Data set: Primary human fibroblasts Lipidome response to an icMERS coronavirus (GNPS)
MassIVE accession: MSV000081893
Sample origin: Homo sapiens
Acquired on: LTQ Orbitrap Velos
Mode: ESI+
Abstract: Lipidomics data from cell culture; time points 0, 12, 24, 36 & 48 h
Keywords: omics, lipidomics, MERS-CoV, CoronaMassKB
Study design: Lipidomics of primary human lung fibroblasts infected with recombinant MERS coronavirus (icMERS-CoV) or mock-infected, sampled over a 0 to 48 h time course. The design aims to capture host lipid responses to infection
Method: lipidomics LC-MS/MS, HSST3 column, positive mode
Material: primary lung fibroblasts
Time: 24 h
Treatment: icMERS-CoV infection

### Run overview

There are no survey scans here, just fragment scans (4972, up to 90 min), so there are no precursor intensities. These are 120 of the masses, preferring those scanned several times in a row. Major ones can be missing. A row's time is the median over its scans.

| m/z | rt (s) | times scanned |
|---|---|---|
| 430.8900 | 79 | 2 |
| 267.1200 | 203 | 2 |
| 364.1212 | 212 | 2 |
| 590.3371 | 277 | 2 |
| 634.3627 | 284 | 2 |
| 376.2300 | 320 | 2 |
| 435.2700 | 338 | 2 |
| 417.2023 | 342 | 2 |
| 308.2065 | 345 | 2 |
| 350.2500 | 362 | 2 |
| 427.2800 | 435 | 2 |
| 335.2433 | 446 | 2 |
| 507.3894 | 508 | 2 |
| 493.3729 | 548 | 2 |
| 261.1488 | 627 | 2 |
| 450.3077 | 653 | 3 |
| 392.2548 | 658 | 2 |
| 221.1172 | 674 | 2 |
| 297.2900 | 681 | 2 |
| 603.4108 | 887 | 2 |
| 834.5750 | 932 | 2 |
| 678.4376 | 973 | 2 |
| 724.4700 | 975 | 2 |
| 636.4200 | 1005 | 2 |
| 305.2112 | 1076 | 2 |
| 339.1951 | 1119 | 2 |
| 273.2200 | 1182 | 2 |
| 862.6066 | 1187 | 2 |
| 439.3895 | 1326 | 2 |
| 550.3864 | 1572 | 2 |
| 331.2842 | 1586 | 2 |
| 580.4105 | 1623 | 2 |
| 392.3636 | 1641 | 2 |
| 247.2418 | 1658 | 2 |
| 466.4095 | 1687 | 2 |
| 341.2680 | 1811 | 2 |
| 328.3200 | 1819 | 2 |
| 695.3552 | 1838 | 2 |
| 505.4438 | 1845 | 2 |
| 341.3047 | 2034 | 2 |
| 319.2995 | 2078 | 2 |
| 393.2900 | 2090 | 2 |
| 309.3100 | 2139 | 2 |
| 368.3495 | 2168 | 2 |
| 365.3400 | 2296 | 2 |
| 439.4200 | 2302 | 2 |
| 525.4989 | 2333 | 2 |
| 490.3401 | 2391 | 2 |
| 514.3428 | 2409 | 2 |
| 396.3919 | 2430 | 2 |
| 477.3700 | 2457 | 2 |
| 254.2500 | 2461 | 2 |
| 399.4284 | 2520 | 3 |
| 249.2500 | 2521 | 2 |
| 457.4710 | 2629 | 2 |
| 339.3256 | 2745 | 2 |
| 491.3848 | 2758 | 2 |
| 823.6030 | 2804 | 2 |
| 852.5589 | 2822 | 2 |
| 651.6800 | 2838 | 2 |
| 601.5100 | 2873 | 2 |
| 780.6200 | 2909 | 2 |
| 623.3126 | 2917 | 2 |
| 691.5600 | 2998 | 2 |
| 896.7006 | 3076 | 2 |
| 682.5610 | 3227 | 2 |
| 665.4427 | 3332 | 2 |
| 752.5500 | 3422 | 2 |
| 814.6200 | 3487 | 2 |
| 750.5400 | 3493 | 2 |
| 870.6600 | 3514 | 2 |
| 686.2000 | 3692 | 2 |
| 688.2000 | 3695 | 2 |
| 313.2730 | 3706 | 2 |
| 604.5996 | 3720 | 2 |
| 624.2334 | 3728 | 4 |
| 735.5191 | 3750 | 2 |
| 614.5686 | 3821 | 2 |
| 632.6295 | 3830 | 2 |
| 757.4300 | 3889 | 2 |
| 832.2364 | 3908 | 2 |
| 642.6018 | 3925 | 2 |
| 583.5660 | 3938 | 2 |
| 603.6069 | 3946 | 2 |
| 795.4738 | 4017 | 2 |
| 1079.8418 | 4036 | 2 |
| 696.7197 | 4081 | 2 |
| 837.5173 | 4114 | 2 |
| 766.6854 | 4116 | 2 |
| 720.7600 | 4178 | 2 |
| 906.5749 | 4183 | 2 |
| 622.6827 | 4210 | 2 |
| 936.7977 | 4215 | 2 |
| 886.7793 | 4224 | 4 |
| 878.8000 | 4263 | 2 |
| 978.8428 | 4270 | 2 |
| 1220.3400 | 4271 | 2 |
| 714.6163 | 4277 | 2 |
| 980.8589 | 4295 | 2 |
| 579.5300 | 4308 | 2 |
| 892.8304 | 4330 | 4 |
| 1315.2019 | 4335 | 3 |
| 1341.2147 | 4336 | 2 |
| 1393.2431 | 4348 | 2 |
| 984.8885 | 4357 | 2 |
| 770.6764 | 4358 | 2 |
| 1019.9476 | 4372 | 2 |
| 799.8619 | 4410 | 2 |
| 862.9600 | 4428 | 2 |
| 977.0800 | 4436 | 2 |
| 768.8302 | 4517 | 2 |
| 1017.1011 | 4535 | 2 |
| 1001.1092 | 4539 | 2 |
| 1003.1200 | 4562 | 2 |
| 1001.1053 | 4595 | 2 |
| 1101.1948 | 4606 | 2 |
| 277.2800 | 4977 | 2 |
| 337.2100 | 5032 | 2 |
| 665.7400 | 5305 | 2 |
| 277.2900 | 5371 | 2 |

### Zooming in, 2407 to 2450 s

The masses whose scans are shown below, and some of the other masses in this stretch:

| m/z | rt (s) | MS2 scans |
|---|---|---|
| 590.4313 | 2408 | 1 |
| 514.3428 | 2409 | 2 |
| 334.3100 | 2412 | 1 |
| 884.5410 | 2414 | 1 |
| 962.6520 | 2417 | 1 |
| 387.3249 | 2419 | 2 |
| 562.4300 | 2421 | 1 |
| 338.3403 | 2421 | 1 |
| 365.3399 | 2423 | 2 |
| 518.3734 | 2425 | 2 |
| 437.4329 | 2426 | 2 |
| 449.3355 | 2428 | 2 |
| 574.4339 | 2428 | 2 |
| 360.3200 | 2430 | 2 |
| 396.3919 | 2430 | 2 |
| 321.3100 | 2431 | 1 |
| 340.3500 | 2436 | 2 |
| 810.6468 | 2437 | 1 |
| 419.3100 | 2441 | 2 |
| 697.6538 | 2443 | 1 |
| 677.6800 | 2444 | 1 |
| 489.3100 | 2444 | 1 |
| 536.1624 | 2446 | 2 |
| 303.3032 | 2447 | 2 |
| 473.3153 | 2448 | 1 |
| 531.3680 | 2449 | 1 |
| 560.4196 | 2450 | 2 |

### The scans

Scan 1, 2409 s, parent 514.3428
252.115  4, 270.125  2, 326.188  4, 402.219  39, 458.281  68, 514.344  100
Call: Candidate ion formulas, none certain: C33H44N3O2+ 0.11. Mass differences fit C4H8 to 458.281.

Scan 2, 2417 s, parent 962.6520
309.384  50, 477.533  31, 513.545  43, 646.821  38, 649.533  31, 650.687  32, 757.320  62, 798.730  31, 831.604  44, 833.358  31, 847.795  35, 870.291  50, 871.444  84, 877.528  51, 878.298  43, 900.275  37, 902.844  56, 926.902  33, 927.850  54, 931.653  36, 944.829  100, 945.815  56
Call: Best ion formula, uncertain: C58H94NO6P2+. This ion alone may not settle the call. Some main peaks are unassigned, so the spectrum may be mixed.

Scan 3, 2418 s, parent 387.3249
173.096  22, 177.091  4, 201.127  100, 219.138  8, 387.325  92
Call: Best ion formula, uncertain: C24H44NaO2+. This ion alone may not settle the call.

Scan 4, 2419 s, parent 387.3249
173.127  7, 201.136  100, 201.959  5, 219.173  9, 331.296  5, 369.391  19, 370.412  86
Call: The ion is C24H44NaO2+. This ion alone may not settle the call. Some main peaks are unassigned, so the spectrum may be mixed.

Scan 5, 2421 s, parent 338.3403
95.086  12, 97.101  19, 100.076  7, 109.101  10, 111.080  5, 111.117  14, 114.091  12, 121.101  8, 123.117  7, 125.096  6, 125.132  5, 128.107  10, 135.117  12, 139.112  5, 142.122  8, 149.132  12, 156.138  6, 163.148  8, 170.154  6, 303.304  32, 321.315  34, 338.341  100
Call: A weak lead: FA 22:1 amide, C22H43NO, [M+H]+.
Fragment ions: 95.086 C7H11+ | 97.101 C7H13+ | 100.076 C5H10NO+ | 109.101 C8H13+ | 111.080 C7H11O+ | 111.117 C8H15+ | 114.091 C6H12NO+ | 121.101 C9H13+ | 123.117 C9H15+ | 125.096 C8H13O+ | 125.132 C9H17+ | 128.107 C7H14NO+ | 135.117 C10H15+ | 139.112 C9H15O+ | 142.122 C8H16NO+ | 149.132 C11H17+ | 156.138 C9H18NO+ | 163.148 C12H19+ | 170.154 C10H20NO+ | 303.304 C22H39+ loss of H2O + NH3 | 321.315 C22H41O+ loss of NH3 | 338.341 C22H44NO+ precursor

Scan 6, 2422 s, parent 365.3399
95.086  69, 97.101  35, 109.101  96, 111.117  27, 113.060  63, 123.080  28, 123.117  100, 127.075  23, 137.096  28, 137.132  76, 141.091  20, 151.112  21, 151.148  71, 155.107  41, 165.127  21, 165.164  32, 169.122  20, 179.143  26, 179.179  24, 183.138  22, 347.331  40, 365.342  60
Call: The ion is C24H45O2+.
Fragment ions: 95.086 C7H11+ | 97.101 C7H13+ | 109.101 C8H13+ | 111.117 C8H15+ | 113.060 C6H9O2+ | 123.080 C8H11O+ | 123.117 C9H15+ | 127.075 C7H11O2+ | 137.096 C9H13O+ | 137.132 C10H17+ | 141.091 C8H13O2+ | 151.112 C10H15O+ | 151.148 C11H19+ | 155.107 C9H15O2+ | 165.127 C11H17O+ | 165.164 C12H21+ | 169.122 C10H17O2+ | 179.143 C12H19O+ | 179.179 C13H23+ | 183.138 C11H19O2+ | 347.331 C24H43O+ loss of H2O | 365.342 C24H45O2+ precursor

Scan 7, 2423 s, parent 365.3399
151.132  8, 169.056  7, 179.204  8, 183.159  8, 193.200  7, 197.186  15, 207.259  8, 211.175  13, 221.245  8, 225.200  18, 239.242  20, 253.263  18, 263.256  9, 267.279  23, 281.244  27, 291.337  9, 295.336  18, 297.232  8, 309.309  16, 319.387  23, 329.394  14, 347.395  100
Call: The ion is C24H45O2+. A better scan would help confirm this. Some main peaks are unassigned, so the spectrum may be mixed.

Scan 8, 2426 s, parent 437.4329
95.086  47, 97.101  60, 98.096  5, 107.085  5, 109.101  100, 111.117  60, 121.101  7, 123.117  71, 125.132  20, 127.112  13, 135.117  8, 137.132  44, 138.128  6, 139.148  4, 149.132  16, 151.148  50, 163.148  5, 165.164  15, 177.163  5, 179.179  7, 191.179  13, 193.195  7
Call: Likely formula C29H56O2 ([M+H]+, ion C29H57O2+).
Fragment ions: 95.086 C7H11+ | 97.101 C7H13+ | 107.085 C8H11+ | 109.101 C8H13+ | 111.117 C8H15+ | 121.101 C9H13+ | 123.117 C9H15+ | 125.132 C9H17+ | 127.112 C8H15O+ | 135.117 C10H15+ | 137.132 C10H17+ | 149.132 C11H17+ | 151.148 C11H19+ | 163.148 C12H19+ | 165.164 C12H21+ | 177.163 C13H21+ | 179.179 C13H23+ | 191.179 C14H23+ | 193.195 C14H25+

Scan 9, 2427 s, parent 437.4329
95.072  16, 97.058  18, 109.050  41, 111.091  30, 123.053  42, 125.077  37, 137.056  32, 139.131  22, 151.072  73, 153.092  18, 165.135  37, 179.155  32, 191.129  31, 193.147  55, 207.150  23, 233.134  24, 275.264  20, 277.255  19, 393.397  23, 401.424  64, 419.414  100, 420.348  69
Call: Best ion formula, uncertain: C29H57O2+. A better scan would help confirm this. Some main peaks are unassigned, so the spectrum may be mixed.

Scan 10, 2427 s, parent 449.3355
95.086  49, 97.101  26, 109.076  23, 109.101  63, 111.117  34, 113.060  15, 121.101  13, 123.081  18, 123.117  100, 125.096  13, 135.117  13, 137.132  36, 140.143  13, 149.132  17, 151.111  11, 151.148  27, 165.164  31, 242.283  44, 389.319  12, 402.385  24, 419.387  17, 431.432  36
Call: Candidate ion formulas, none certain: C26H45N2O4+ 0.20. By mass alone: 151.148 C11H19+, 140.143 C9H18N+, 135.117 C10H15+, 121.101 C9H13+, 111.117 C8H15+, 109.076 C6H9N2+, 97.101 C7H13+.

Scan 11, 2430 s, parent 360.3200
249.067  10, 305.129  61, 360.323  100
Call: Best ion formula, uncertain: C22H43NNaO+. This ion alone may not settle the call.

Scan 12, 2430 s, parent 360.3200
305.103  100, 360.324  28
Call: The ion is C22H43NNaO+. This ion alone may not settle the call. Some main peaks are unassigned, so the spectrum may be mixed.

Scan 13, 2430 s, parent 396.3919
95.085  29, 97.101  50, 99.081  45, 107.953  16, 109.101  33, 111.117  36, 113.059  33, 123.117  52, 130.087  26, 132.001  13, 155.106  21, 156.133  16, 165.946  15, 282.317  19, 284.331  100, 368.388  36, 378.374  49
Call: Candidate ion formulas, none certain: C24H50N3O+ 0.14. By mass alone: 111.117 C8H15+, 109.101 C8H13+, 97.101 C7H13+.

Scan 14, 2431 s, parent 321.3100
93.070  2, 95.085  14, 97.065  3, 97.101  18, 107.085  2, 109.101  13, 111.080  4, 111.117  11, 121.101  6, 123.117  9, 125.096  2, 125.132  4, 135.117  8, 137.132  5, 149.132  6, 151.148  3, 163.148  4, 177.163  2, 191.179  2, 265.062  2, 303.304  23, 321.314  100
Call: By mass alone: 111.117 C8H15+, 97.101 C7H13+.

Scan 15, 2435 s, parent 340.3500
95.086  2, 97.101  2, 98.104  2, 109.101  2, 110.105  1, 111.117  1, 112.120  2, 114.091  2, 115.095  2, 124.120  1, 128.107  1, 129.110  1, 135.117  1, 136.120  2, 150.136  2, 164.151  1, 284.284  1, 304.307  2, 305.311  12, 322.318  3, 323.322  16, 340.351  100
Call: By mass alone: 135.117 C10H15+, 111.117 C8H15+, 97.101 C7H13+, 95.086 C7H11+.

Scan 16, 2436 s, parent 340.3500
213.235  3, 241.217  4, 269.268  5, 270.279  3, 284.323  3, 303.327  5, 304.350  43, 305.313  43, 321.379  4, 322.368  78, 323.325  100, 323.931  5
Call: Mass differences fit NH3 to 323.325, H2O + NH3 to 305.313.

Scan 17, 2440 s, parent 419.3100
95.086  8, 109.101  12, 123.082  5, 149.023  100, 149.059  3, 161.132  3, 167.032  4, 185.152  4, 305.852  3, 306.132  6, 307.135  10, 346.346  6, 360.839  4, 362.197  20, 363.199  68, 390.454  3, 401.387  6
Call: [M+H]+ of C26H42O4; a weak lead is Diisononyl phthalate, CC(C)CCCCCCOC(=O)c1ccccc1C(=O)OCCCCCCC(C)C or something close to it. A better scan would help confirm this.
Fragment ions: 95.086 C7H11+ | 109.101 C8H13+ | 123.082 C8H11O+ | 149.023 C8H5O3+

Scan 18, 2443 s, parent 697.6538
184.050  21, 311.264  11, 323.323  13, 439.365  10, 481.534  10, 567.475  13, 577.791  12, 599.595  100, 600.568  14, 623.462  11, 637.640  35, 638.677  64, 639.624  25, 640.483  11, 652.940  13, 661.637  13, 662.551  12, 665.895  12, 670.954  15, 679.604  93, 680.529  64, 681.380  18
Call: Best ion formula, uncertain: C44H86N2NaO2+. This ion alone may not settle the call.

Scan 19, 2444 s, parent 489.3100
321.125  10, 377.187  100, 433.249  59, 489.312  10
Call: Likely formula C29H45O4P ([M+H]+, ion C29H46O4P+).
Chance of each structure for C29H45O4P [M+H]+: bis(2,4-ditert-butylphenyl) methyl phosphate, COP(=O)(Oc1ccc(C(C)(C)C)cc1C(C)(C)C)Oc1ccc(C(C)(C)C)cc1C(C)(C)C (0.20) | not listed (0.80)
Fragment ions: 321.125 C17H22O4P+ | 377.187 C21H30O4P+ | 433.249 C25H38O4P+ loss of C4H8 | 489.312 C29H46O4P+ precursor

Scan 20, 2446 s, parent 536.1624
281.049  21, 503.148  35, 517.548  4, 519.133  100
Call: Likely siloxane background ion. A better scan would help confirm this.

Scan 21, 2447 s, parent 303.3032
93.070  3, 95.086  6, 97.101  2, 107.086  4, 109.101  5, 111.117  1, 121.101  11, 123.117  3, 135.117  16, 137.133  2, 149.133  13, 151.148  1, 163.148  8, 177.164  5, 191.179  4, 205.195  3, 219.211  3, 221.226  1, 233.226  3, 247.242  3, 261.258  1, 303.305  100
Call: Best ion formula, uncertain: C22H39+.
Fragment ions: 93.070 C7H9+ | 95.086 C7H11+ | 97.101 C7H13+ | 107.086 C8H11+ | 109.101 C8H13+ | 111.117 C8H15+ | 121.101 C9H13+ | 123.117 C9H15+ | 135.117 C10H15+ | 137.133 C10H17+ | 149.133 C11H17+ | 151.148 C11H19+ | 163.148 C12H19+ | 177.164 C13H21+ | 191.179 C14H23+ | 205.195 C15H25+ loss of C7H14 | 219.211 C16H27+ loss of C6H12 | 221.226 C16H29+ loss of C6H10 | 233.226 C17H29+ loss of C5H10 | 247.242 C18H31+ loss of C4H8 | 261.258 C19H33+ loss of C3H6 | 303.305 C22H39+ precursor

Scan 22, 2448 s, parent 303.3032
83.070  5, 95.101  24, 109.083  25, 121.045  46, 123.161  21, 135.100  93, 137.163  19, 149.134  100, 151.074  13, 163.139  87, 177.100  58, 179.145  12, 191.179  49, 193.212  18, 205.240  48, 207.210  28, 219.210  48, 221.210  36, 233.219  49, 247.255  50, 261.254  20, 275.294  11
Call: Best ion formula, uncertain: C22H39+. A better scan would help confirm this. Some main peaks are unassigned, so the spectrum may be mixed.

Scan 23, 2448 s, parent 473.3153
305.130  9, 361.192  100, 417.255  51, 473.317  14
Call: Likely formula C29H45O3P ([M+H]+, ion C29H46O3P+). Class: Benzene and substituted derivatives.
Fragment ions: 305.130 C17H22O3P+ | 361.192 C21H30O3P+ | 417.255 C25H38O3P+ loss of C4H8 | 473.317 C29H46O3P+ precursor

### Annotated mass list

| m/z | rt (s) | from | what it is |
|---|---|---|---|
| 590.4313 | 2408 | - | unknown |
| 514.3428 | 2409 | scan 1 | unknown |
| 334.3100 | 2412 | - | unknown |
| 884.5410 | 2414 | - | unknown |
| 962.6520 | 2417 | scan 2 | tentatively C58H94NO6P2+ (the spectrum may be mixed) |
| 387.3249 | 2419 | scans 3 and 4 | tentatively C24H44NaO2+ |
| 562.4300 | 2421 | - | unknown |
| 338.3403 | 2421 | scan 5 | tentatively FA 22:1 amide, C22H43NO [M+H]+, usually a lab contaminant |
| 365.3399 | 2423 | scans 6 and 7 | C24H45O2+ |
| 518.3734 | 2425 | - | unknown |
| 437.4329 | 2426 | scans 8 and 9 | probably C29H56O2 [M+H]+ |
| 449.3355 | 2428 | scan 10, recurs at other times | unknown (perhaps background, or a peak's tail) |
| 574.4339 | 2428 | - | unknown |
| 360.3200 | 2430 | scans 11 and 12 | tentatively C22H43NNaO+ |
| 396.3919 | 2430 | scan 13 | unknown |
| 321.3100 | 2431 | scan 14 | unknown |
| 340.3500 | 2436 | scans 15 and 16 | unknown |
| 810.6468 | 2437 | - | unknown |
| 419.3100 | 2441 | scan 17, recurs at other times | tentatively Diisononyl phthalate or an isomer, C26H42O4 [M+H]+, usually a lab contaminant (perhaps background, or a peak's tail) |
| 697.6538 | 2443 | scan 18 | tentatively C44H86N2NaO2+ |
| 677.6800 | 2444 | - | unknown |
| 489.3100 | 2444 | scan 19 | probably C29H45O4P [M+H]+ |
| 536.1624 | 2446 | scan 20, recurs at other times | probably a siloxane background ion (perhaps background, or a peak's tail) |
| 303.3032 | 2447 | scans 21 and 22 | tentatively C22H39+ |
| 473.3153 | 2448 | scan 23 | probably C29H45O3P [M+H]+ |
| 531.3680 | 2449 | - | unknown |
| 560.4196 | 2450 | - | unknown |